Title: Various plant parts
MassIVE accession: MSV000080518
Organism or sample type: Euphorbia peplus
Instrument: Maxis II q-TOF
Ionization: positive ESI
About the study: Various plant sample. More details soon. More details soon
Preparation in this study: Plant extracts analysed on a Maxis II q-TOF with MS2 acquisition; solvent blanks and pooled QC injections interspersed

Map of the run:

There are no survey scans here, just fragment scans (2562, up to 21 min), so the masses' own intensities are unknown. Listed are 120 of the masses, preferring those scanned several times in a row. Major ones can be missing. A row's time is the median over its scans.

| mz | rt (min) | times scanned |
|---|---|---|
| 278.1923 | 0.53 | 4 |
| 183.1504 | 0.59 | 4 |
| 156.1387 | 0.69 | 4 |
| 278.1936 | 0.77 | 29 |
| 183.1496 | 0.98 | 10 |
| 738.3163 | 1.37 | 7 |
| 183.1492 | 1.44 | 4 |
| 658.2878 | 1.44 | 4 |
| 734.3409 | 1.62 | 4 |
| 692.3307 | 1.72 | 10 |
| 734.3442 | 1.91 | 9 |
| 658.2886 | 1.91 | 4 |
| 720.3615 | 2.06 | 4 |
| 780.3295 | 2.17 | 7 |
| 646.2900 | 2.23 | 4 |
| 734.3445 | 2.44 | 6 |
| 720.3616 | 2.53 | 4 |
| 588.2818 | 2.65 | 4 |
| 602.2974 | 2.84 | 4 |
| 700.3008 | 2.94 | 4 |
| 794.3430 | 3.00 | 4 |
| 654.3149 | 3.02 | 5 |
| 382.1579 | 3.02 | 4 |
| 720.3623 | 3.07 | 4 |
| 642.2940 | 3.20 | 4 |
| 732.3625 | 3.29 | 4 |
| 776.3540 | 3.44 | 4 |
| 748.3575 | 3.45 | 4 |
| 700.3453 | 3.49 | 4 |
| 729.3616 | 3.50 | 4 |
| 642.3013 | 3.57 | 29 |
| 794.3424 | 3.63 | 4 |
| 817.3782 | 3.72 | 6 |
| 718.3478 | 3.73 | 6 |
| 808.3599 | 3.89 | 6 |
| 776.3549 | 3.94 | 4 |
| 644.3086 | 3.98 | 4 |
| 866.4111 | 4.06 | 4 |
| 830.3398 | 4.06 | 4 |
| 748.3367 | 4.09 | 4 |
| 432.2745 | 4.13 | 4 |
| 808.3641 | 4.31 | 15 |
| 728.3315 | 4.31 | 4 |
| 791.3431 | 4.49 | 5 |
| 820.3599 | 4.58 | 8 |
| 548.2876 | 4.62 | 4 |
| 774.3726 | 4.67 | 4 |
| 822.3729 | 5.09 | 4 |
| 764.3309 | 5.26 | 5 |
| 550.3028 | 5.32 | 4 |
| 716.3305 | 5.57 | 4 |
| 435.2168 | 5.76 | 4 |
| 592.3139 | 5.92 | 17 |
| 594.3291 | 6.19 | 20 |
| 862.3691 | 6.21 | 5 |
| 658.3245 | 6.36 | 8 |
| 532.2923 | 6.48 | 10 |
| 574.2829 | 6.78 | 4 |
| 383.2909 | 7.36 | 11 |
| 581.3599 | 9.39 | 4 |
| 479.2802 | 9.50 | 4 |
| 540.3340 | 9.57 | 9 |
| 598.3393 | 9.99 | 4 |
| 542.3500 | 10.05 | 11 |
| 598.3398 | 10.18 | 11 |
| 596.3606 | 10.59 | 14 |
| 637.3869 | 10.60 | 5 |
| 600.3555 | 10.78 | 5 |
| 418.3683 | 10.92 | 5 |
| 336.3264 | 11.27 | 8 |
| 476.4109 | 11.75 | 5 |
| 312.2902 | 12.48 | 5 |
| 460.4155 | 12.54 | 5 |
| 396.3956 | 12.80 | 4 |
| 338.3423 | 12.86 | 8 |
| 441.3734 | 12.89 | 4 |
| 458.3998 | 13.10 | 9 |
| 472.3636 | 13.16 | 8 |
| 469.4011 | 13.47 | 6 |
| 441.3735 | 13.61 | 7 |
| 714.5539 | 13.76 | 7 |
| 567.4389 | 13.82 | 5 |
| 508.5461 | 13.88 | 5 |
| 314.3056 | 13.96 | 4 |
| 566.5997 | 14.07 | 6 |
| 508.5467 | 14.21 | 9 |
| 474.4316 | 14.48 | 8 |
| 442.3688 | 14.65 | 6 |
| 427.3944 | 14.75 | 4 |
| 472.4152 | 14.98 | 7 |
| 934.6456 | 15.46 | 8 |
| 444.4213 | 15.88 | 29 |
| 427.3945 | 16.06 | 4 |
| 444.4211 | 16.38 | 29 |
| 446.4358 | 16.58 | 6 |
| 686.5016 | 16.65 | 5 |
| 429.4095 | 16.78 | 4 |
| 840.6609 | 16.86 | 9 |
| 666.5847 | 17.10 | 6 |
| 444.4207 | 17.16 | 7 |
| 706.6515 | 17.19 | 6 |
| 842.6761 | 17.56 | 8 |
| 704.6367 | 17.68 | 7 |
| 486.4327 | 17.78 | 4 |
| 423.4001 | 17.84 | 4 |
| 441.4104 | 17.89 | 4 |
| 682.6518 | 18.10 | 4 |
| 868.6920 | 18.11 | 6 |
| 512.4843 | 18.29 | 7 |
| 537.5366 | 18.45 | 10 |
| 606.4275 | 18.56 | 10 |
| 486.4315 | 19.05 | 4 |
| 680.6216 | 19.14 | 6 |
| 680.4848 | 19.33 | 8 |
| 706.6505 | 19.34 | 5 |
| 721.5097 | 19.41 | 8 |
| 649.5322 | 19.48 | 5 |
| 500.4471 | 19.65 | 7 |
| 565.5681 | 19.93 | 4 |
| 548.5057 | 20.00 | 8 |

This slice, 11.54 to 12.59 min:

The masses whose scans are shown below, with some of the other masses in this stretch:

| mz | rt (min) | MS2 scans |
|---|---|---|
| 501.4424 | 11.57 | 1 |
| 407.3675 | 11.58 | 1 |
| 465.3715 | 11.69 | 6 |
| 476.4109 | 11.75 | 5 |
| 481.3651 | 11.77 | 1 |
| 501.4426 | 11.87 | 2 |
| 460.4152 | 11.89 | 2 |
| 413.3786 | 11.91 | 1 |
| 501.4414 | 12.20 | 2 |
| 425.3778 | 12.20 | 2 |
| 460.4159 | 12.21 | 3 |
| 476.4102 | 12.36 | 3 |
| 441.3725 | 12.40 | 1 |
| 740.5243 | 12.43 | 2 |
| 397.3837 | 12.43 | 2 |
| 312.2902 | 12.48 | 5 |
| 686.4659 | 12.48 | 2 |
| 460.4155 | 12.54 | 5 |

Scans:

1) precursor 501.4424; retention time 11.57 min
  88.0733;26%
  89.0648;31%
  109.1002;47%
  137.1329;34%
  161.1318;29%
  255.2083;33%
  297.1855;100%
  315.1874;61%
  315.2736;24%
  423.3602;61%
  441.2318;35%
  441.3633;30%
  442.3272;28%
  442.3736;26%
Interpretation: Tentative composition C32H57N2O2+. This ion alone may not settle the call. Some main peaks are unassigned, so the spectrum may be mixed.

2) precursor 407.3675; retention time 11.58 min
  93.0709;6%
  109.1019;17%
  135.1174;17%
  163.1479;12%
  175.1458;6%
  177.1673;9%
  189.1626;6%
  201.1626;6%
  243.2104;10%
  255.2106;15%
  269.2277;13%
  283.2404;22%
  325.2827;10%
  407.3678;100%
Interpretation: Tentative composition C30H47+.
Peak assignments: 93.0709 C7H9+ | 109.1019 C8H13+ | 135.1174 C10H15+ | 163.1479 C12H19+ | 175.1458 C13H19+ | 189.1626 C14H21+ | 201.1626 C15H21+ | 243.2104 C18H27+ | 255.2106 C19H27+ | 269.2277 C20H29+ | 283.2404 C21H31+ | 407.3678 precursor

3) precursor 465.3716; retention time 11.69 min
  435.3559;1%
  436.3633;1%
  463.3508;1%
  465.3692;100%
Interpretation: Tentative composition C30H50NaO2+.
Peak assignments: 435.3559 C29H48NaO+ | 465.3692 precursor
Ranked candidates for C30H50O2 [M+Na]+: CC(C)=CCCC1(C)OC1CCC(C)=CCCC=C(C)CCC=C(C)CCC1OC1(C)C 15% | something else 85%

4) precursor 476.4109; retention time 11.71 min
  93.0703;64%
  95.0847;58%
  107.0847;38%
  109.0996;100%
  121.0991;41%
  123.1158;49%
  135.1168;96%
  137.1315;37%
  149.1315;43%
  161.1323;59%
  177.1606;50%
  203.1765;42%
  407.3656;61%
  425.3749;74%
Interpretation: Likely formula C30H50O3 ([M+NH4]+, ion C30H54NO3+).
Peak assignments: 93.0703 C7H9+ | 95.0847 C7H11+ | 107.0847 C8H11+ | 109.0996 C8H13+ | 121.0991 C9H13+ | 123.1158 C9H15+ | 135.1168 C10H15+ | 137.1315 C10H17+ | 149.1315 C11H17+ | 161.1323 C12H17+ | 203.1765 C15H23+

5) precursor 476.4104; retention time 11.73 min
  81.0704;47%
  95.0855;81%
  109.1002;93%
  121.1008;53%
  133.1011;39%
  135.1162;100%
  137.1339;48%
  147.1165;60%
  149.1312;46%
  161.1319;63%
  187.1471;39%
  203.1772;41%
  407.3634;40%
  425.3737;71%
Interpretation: Likely formula C30H50O3 ([M+NH4]+, ion C30H54NO3+).
Peak assignments: 81.0704 C6H9+ | 95.0855 C7H11+ | 109.1002 C8H13+ | 121.1008 C9H13+ | 133.1011 C10H13+ | 135.1162 C10H15+ | 137.1339 C10H17+ | 147.1165 C11H15+ | 149.1312 C11H17+ | 161.1319 C12H17+ | 187.1471 C14H19+ | 203.1772 C15H23+

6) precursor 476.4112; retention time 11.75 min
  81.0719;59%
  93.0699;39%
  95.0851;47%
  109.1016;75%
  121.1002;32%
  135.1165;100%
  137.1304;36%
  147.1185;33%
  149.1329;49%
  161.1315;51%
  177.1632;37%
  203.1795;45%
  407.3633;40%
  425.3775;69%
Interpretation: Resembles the [M+NH4]+ spectrum of 2alpha-acetoxy-3beta,22alpha-stictandiol (CC(=O)OC1CC2(C)C(CCC3(C)C2CCC2C4(C)CCC(C)(C)C(O)C4CCC23C)C(C)(C)C1O, m/z 520.4360); the precursor differs by -C2H4O. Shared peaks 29, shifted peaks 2. Ion C30H54NO3+, neutral C30H50O3. The scaffold is a hypothesis.
Peak assignments: 93.0699 C7H9+ | 95.0851 C7H11+ | 109.1016 C8H13+ | 121.1002 C9H13+ | 135.1165 C10H15+ | 137.1304 C10H17+ | 149.1329 C11H17+ | 161.1315 C12H17+ | 177.1632 C13H21+ | 203.1795 C15H23+

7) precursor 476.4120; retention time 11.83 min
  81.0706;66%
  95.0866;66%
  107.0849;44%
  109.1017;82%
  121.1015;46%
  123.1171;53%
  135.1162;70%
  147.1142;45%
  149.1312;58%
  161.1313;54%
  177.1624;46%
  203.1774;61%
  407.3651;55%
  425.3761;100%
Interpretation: Likely formula C30H50O3 ([M+NH4]+, ion C30H54NO3+).
Peak assignments: 81.0706 C6H9+ | 95.0866 C7H11+ | 107.0849 C8H11+ | 109.1017 C8H13+ | 121.1015 C9H13+ | 123.1171 C9H15+ | 135.1162 C10H15+ | 149.1312 C11H17+ | 161.1313 C12H17+ | 177.1624 C13H21+ | 203.1774 C15H23+

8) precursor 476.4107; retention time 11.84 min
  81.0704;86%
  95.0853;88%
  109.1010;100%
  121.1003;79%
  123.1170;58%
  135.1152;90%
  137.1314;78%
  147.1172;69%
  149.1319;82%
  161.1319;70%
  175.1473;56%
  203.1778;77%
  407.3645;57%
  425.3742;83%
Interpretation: Likely formula C30H50O3 ([M+NH4]+, ion C30H54NO3+).
Peak assignments: 81.0704 C6H9+ | 95.0853 C7H11+ | 109.1010 C8H13+ | 121.1003 C9H13+ | 123.1170 C9H15+ | 135.1152 C10H15+ | 137.1314 C10H17+ | 147.1172 C11H15+ | 149.1319 C11H17+ | 161.1319 C12H17+ | 175.1473 C13H19+ | 203.1778 C15H23+

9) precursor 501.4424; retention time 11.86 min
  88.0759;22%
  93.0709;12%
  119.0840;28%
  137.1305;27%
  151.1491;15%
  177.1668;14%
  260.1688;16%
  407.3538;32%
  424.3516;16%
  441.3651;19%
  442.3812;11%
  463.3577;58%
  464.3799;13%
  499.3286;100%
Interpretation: Ion formula C32H57N2O2+; adduct and structure open. This ion alone may not settle the call. Some main peaks are unassigned, so the spectrum may be mixed.

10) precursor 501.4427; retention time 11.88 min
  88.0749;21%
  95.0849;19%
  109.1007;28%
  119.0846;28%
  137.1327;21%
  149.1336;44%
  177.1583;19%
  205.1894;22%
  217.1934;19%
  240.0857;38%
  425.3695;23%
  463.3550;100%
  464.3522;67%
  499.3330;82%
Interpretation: Ion formula C32H57N2O2+; adduct and structure open. This ion alone may not settle the call.

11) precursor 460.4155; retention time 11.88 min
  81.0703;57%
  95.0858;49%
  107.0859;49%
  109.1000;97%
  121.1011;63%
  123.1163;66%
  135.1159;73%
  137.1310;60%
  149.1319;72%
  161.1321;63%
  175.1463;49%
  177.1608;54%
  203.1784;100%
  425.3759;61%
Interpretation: Likely formula C30H50O2 ([M+NH4]+, ion C30H54NO2+).
Peak assignments: 81.0703 C6H9+ | 95.0858 C7H11+ | 107.0859 C8H11+ | 109.1000 C8H13+ | 121.1011 C9H13+ | 123.1163 C9H15+ | 135.1159 C10H15+ | 137.1310 C10H17+ | 149.1319 C11H17+ | 161.1321 C12H17+ | 175.1463 C13H19+ | 203.1784 C15H23+ | 425.3759 C30H49O+

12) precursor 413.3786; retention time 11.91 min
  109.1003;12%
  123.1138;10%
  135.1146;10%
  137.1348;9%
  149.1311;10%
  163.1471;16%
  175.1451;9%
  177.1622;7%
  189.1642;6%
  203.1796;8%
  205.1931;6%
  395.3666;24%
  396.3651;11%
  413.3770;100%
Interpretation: Ion formula C29H49O+; adduct and structure open.
Peak assignments: 109.1003 C8H13+ | 135.1146 C10H15+ | 149.1311 C11H17+ | 163.1471 C12H19+ | 177.1622 C13H21+ | 189.1642 C14H21+ | 203.1796 C15H23+ | 205.1931 C15H25+ | 395.3666 C29H47+ | 413.3770 precursor

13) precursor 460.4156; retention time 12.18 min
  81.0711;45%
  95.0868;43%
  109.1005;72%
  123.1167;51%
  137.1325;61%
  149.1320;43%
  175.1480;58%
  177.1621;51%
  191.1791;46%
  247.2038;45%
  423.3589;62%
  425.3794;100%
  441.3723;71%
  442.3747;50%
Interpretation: Likely formula C30H50O2 ([M+NH4]+, ion C30H54NO2+).
Peak assignments: 81.0711 C6H9+ | 95.0868 C7H11+ | 109.1005 C8H13+ | 123.1167 C9H15+ | 137.1325 C10H17+ | 149.1320 C11H17+ | 175.1480 C13H19+ | 177.1621 C13H21+ | 191.1791 C14H23+ | 247.2038 C17H27O+ | 425.3794 C30H49O+

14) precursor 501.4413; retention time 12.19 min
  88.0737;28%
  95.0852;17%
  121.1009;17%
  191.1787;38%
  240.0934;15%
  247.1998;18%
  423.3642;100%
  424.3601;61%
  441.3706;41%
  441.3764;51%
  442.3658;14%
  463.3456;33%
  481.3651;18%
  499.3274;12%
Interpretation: Precursor loses C3H9N to 442.3658. Small ions: 88.0737 C4H10NO+. Candidate ion formulas, none certain: C32H57N2O2+, score 0.44.

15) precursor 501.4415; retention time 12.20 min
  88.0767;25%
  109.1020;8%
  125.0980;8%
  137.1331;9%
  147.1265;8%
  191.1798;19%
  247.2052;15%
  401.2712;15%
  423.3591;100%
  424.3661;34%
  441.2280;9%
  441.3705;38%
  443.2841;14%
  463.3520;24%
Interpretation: Small ions: 137.1331 C10H17+, 109.1020 C8H13+, 88.0767 C4H10NO+. Candidate ion formulas, none certain: C32H57N2O2+, score 0.47.

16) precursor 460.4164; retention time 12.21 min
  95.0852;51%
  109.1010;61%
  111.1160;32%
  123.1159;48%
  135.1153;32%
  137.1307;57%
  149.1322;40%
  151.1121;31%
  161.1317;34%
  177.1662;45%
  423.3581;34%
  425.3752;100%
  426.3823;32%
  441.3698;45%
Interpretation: Likely formula C30H50O2 ([M+NH4]+, ion C30H54NO2+). Class: Prenol lipids.
Peak assignments: 95.0852 C7H11+ | 109.1010 C8H13+ | 111.1160 C8H15+ | 123.1159 C9H15+ | 135.1153 C10H15+ | 137.1307 C10H17+ | 149.1322 C11H17+ | 151.1121 C10H15O+ | 161.1317 C12H17+ | 425.3752 C30H49O+

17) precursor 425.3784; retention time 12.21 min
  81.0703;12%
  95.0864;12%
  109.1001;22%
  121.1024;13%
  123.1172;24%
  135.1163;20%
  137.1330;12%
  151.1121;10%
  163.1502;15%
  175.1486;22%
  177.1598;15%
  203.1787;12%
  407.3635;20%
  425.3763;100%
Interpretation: Ion formula C30H49O+; adduct and structure open.
Peak assignments: 81.0703 C6H9+ | 95.0864 C7H11+ | 109.1001 C8H13+ | 121.1024 C9H13+ | 123.1172 C9H15+ | 135.1163 C10H15+ | 137.1330 C10H17+ | 151.1121 C10H15O+ | 175.1486 C13H19+ | 203.1787 C15H23+ | 407.3635 C30H47+ | 425.3763 precursor

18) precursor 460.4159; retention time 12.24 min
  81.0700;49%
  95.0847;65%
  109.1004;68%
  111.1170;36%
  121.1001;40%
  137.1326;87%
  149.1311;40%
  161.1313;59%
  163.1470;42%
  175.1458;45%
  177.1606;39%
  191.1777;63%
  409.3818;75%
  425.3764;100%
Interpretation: Likely formula C30H50O2 ([M+NH4]+, ion C30H54NO2+). Class: Prenol lipids.
Peak assignments: 81.0700 C6H9+ | 95.0847 C7H11+ | 109.1004 C8H13+ | 111.1170 C8H15+ | 121.1001 C9H13+ | 137.1326 C10H17+ | 149.1311 C11H17+ | 161.1313 C12H17+ | 163.1470 C12H19+ | 175.1458 C13H19+ | 191.1777 C14H23+ | 425.3764 C30H49O+
Ranked candidates for C30H50O2 [M+NH4]+: CC(C)=CCCC(C)=CCCC(C)=CCCC=C(C)CCC=C(C)CC=CC(C)(C)OO 10% | C=C(C)C(CCC(C)=CCCC(C)=CCCC=C(C)CCC=C(C)CCC=C(C)C)OO 3% | C=C(CCC=C(C)CCC=C(C)C)C(CCC=C(C)CCC=C(C)CCC=C(C)C)OO 3% | C=C(CCC=C(C)C)C(CCC(C)=CCCC=C(C)CCC=C(C)CCC=C(C)C)OO 3% | something else 81%

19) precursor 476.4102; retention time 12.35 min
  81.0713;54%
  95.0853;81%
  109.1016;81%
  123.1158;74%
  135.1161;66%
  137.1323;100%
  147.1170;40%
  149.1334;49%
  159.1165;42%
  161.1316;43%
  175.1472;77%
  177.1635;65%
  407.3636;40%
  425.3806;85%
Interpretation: Ion formula C30H54NO3+; adduct and structure open.
Peak assignments: 81.0713 C6H9+ | 95.0853 C7H11+ | 109.1016 C8H13+ | 123.1158 C9H15+ | 135.1161 C10H15+ | 137.1323 C10H17+ | 147.1170 C11H15+ | 149.1334 C11H17+ | 159.1165 C12H15+ | 161.1316 C12H17+ | 175.1472 C13H19+ | 177.1635 C13H21+

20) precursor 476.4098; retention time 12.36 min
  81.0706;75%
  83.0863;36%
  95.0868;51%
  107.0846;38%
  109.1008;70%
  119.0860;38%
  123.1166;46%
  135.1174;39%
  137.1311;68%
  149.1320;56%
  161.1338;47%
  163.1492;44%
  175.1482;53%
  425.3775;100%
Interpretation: Likely formula C30H50O3 ([M+NH4]+, ion C30H54NO3+).
Peak assignments: 81.0706 C6H9+ | 83.0863 C6H11+ | 95.0868 C7H11+ | 107.0846 C8H11+ | 109.1008 C8H13+ | 119.0860 C9H11+ | 123.1166 C9H15+ | 135.1174 C10H15+ | 137.1311 C10H17+ | 149.1320 C11H17+ | 161.1338 C12H17+ | 163.1492 C12H19+ | 175.1482 C13H19+

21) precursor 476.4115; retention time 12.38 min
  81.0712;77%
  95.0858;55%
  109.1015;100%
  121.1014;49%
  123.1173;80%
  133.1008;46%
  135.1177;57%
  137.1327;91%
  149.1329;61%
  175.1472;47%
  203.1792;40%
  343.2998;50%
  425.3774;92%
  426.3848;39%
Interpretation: Likely formula C30H50O3 ([M+NH4]+, ion C30H54NO3+).
Peak assignments: 81.0712 C6H9+ | 95.0858 C7H11+ | 109.1015 C8H13+ | 121.1014 C9H13+ | 123.1173 C9H15+ | 133.1008 C10H13+ | 135.1177 C10H15+ | 137.1327 C10H17+ | 149.1329 C11H17+ | 175.1472 C13H19+ | 203.1792 C15H23+ | 343.2998 C24H39O+

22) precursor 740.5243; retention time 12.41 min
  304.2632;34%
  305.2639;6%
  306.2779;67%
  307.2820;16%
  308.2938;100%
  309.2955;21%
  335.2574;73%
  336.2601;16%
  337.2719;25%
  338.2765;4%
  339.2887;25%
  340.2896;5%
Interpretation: Tentatively CCC=CCC=CCC=CCCCCCCCC(=O)OCC(O)COP(=O)(O)OCCNC(=O)CCCCCCCC=CCCCCCCCC or a related isomer (C41H74NO8P, [M+H]+). Class: Glycerophospholipids.
Peak assignments: 304.2632 C20H34NO+ | 306.2779 C20H36NO+ | 308.2938 C20H38NO+ | 335.2574 C21H35O3+ | 337.2719 C21H37O3+ | 339.2887 C21H39O3+
Ranked candidates for C41H74NO8P [M+H]+: CCC=CCC=CCC=CCCCCCCCC(=O)OCC(O)COP(=O)(O)OCCNC(=O)CCCCCCCC=CCCCCCCCC 40% | something else 60%

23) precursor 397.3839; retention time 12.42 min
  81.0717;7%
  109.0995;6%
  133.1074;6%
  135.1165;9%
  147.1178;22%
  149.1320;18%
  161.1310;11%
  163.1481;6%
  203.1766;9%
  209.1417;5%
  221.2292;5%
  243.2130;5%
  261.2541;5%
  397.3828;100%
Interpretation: Tentative composition C29H49+.
Peak assignments: 109.0995 C8H13+ | 135.1165 C10H15+ | 147.1178 C11H15+ | 149.1320 C11H17+ | 161.1310 C12H17+ | 163.1481 C12H19+ | 203.1766 C15H23+ | 261.2541 C19H33+ | 397.3828 precursor

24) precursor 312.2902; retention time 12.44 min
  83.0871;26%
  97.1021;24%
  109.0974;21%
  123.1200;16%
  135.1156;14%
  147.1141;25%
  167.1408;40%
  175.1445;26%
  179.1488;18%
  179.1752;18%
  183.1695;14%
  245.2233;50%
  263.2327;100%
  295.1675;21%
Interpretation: Tentative composition C19H38NO2+. Some main peaks are unassigned, so the spectrum may be mixed.

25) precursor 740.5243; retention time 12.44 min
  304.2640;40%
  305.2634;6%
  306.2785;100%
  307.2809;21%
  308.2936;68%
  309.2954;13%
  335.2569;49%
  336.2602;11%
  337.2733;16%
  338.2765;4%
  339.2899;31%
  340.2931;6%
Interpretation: Tentatively CCC=CCC=CCC=CCCCCCCCC(=O)OCC(O)COP(=O)(O)OCCNC(=O)CCCCCCCC=CCCCCCCCC or a related isomer (C41H74NO8P, [M+H]+). Class: Glycerophospholipids.
Peak assignments: 304.2640 C20H34NO+ | 306.2785 C20H36NO+ | 308.2936 C20H38NO+ | 335.2569 C21H35O3+ | 337.2733 C21H37O3+ | 339.2899 C21H39O3+
Ranked candidates for C41H74NO8P [M+H]+: CCC=CCC=CCC=CCCCCCCCC(=O)OCC(O)COP(=O)(O)OCCNC(=O)CCCCCCCC=CCCCCCCCC 40% | something else 60%

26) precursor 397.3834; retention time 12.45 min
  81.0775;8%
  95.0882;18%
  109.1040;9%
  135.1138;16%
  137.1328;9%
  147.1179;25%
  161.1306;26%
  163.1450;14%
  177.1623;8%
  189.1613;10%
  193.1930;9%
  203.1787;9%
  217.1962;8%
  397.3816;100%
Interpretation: Tentative composition C29H49+.

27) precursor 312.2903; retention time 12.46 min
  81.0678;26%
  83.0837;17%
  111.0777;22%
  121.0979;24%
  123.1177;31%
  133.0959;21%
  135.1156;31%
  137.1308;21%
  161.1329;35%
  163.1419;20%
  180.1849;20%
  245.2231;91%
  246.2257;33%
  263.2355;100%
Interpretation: Tentative composition C19H38NO2+.
Peak assignments: 81.0678 C6H9+ | 83.0837 C6H11+ | 123.1177 C9H15+ | 135.1156 C10H15+ | 137.1308 C10H17+ | 161.1329 C12H17+ | 245.2231 C18H29+ | 263.2355 C18H31O+

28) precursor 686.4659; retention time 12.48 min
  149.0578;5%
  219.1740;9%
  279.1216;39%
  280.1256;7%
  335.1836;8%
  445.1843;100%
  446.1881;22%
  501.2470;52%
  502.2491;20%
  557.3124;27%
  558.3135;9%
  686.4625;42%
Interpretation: Likely formula C40H60O8 ([M+NH4]+, ion C40H64NO8+).
Peak assignments: 149.0578 C9H9O2+ | 219.1740 C15H23O+ | 279.1216 C15H19O5+ | 335.1836 C19H27O5+ | 445.1843 C24H29O8+ | 501.2470 C28H37O8+ | 557.3124 C32H45O8+ | 686.4625 precursor
Ranked candidates for C40H60O8 [M+NH4]+: CC(C)(C)c1cc(CCC(=O)OCC2(COC(=O)CCc3cc(C(C)(C)C)c(O)c(C(C)(C)C)c3)COCOC2)cc(C(C)(C)C)c1O (in silico) 17% | something else 83%

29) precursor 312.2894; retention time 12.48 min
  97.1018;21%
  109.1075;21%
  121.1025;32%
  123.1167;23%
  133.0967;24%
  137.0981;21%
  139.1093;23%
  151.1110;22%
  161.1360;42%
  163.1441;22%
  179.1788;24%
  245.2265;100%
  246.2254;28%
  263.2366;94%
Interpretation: Tentative composition C19H38NO2+.
Peak assignments: 97.1018 C7H13+ | 121.1025 C9H13+ | 123.1167 C9H15+ | 151.1110 C10H15O+ | 179.1788 C13H23+ | 245.2265 C18H29+ | 263.2366 C18H31O+

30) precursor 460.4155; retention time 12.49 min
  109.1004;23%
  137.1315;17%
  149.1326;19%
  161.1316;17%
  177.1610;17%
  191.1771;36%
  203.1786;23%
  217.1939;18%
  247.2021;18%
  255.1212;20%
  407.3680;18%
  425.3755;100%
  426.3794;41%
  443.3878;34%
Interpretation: Likely formula C30H50O2 ([M+NH4]+, ion C30H54NO2+).
Peak assignments: 109.1004 C8H13+ | 137.1315 C10H17+ | 149.1326 C11H17+ | 161.1316 C12H17+ | 191.1771 C14H23+ | 203.1786 C15H23+ | 217.1939 C16H25+ | 247.2021 C17H27O+ | 407.3680 C30H47+ | 425.3755 C30H49O+ | 443.3878 C30H51O2+

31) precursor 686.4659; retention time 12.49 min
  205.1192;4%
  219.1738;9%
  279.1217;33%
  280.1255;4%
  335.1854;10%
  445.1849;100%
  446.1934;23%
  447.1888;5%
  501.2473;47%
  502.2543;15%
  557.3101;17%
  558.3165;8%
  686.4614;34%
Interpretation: Likely formula C40H60O8 ([M+NH4]+, ion C40H64NO8+).
Peak assignments: 219.1738 C15H23O+ | 279.1217 C15H19O5+ | 335.1854 C19H27O5+ | 445.1849 C24H29O8+ | 501.2473 C28H37O8+ | 557.3101 C32H45O8+ | 686.4614 precursor
Ranked candidates for C40H60O8 [M+NH4]+: CC(C)(C)c1cc(CCC(=O)OCC2(COC(=O)CCc3cc(C(C)(C)C)c(O)c(C(C)(C)C)c3)COCOC2)cc(C(C)(C)C)c1O (in silico) 17% | something else 83%

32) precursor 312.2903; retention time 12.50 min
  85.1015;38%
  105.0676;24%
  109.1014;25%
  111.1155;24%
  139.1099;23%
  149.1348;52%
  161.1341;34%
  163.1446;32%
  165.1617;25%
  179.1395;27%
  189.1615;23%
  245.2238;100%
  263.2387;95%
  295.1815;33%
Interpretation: Tentative composition C19H38NO2+.
Peak assignments: 85.1015 C6H13+ | 105.0676 C8H9+ | 109.1014 C8H13+ | 111.1155 C8H15+ | 139.1099 C9H15O+ | 165.1617 C12H21+ | 245.2238 C18H29+ | 263.2387 C18H31O+

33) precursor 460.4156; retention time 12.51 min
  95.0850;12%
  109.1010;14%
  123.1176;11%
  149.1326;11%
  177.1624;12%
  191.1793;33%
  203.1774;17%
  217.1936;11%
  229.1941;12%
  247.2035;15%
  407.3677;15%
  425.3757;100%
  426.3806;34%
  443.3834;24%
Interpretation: Likely formula C30H50O2 ([M+NH4]+, ion C30H54NO2+).
Peak assignments: 95.0850 C7H11+ | 109.1010 C8H13+ | 123.1176 C9H15+ | 149.1326 C11H17+ | 177.1624 C13H21+ | 191.1793 C14H23+ | 203.1774 C15H23+ | 217.1936 C16H25+ | 229.1941 C17H25+ | 247.2035 C17H27O+ | 407.3677 C30H47+ | 425.3757 C30H49O+ | 443.3834 C30H51O2+

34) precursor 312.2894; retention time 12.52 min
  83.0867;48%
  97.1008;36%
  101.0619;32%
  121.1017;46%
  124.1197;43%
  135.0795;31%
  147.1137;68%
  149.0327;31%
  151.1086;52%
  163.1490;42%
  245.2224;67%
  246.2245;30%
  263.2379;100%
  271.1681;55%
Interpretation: Tentative composition C19H38NO2+.

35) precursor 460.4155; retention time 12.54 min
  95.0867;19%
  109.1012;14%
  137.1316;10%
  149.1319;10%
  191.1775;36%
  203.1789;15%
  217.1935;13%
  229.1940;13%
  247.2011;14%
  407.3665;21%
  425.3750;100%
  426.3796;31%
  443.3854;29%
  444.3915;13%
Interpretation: Ion formula C30H54NO2+; adduct and structure open.
Peak assignments: 95.0867 C7H11+ | 109.1012 C8H13+ | 137.1316 C10H17+ | 149.1319 C11H17+ | 191.1775 C14H23+ | 203.1789 C15H23+ | 217.1935 C16H25+ | 229.1940 C17H25+ | 407.3665 C30H47+ | 425.3750 C30H49O+ | 443.3854 C30H51O2+

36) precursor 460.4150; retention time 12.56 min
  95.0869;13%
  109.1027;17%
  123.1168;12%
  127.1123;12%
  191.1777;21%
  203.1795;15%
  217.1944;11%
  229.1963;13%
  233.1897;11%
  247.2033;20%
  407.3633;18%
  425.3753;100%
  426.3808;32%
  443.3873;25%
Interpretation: Ion formula C30H54NO2+; adduct and structure open.
Peak assignments: 95.0869 C7H11+ | 109.1027 C8H13+ | 123.1168 C9H15+ | 127.1123 C8H15O+ | 191.1777 C14H23+ | 203.1795 C15H23+ | 217.1944 C16H25+ | 229.1963 C17H25+ | 233.1897 C16H25O+ | 247.2033 C17H27O+ | 407.3633 C30H47+ | 425.3753 C30H49O+ | 443.3873 C30H51O2+

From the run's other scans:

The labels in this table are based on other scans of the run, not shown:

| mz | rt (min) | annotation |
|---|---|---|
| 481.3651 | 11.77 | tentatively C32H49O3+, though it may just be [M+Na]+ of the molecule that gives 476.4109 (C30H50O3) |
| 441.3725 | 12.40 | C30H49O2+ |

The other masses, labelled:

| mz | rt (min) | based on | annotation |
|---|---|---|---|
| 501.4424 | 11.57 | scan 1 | tentatively C32H57N2O2+ (the spectrum may be mixed) |
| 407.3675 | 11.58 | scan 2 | tentatively C30H47+ |
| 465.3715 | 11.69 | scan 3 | tentatively C30H50NaO2+ |
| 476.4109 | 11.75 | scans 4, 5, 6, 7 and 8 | probably C30H50O3 [M+NH4]+ |
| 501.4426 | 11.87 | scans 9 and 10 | probably C32H57N2O2+ (the spectrum may be mixed) |
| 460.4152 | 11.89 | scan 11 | probably C30H50O2 [M+NH4]+ |
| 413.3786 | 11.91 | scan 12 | C29H49O+ |
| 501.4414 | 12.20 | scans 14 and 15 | unassigned |
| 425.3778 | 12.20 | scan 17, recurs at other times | C30H49O+ (perhaps background, or a peak's tail) |
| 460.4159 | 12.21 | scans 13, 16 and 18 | probably C30H50O2 [M+NH4]+ |
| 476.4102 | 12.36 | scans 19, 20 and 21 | probably C30H50O3 [M+NH4]+ |
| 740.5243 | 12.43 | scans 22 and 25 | tentatively CCC=CCC=CCC=CCCCCCCCC(=O)OCC(O)COP(=O)(O)OCCNC(=O)CCCCCCCC=CCCCCCCCC or an isomer, C41H74NO8P [M+H]+ |
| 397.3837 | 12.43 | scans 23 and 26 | tentatively C29H49+ |
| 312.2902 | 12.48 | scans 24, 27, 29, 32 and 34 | tentatively C19H38NO2+ (the spectrum may be mixed) |
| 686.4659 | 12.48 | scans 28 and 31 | probably C40H60O8 [M+NH4]+ |
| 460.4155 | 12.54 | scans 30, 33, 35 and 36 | probably C30H50O2 [M+NH4]+ |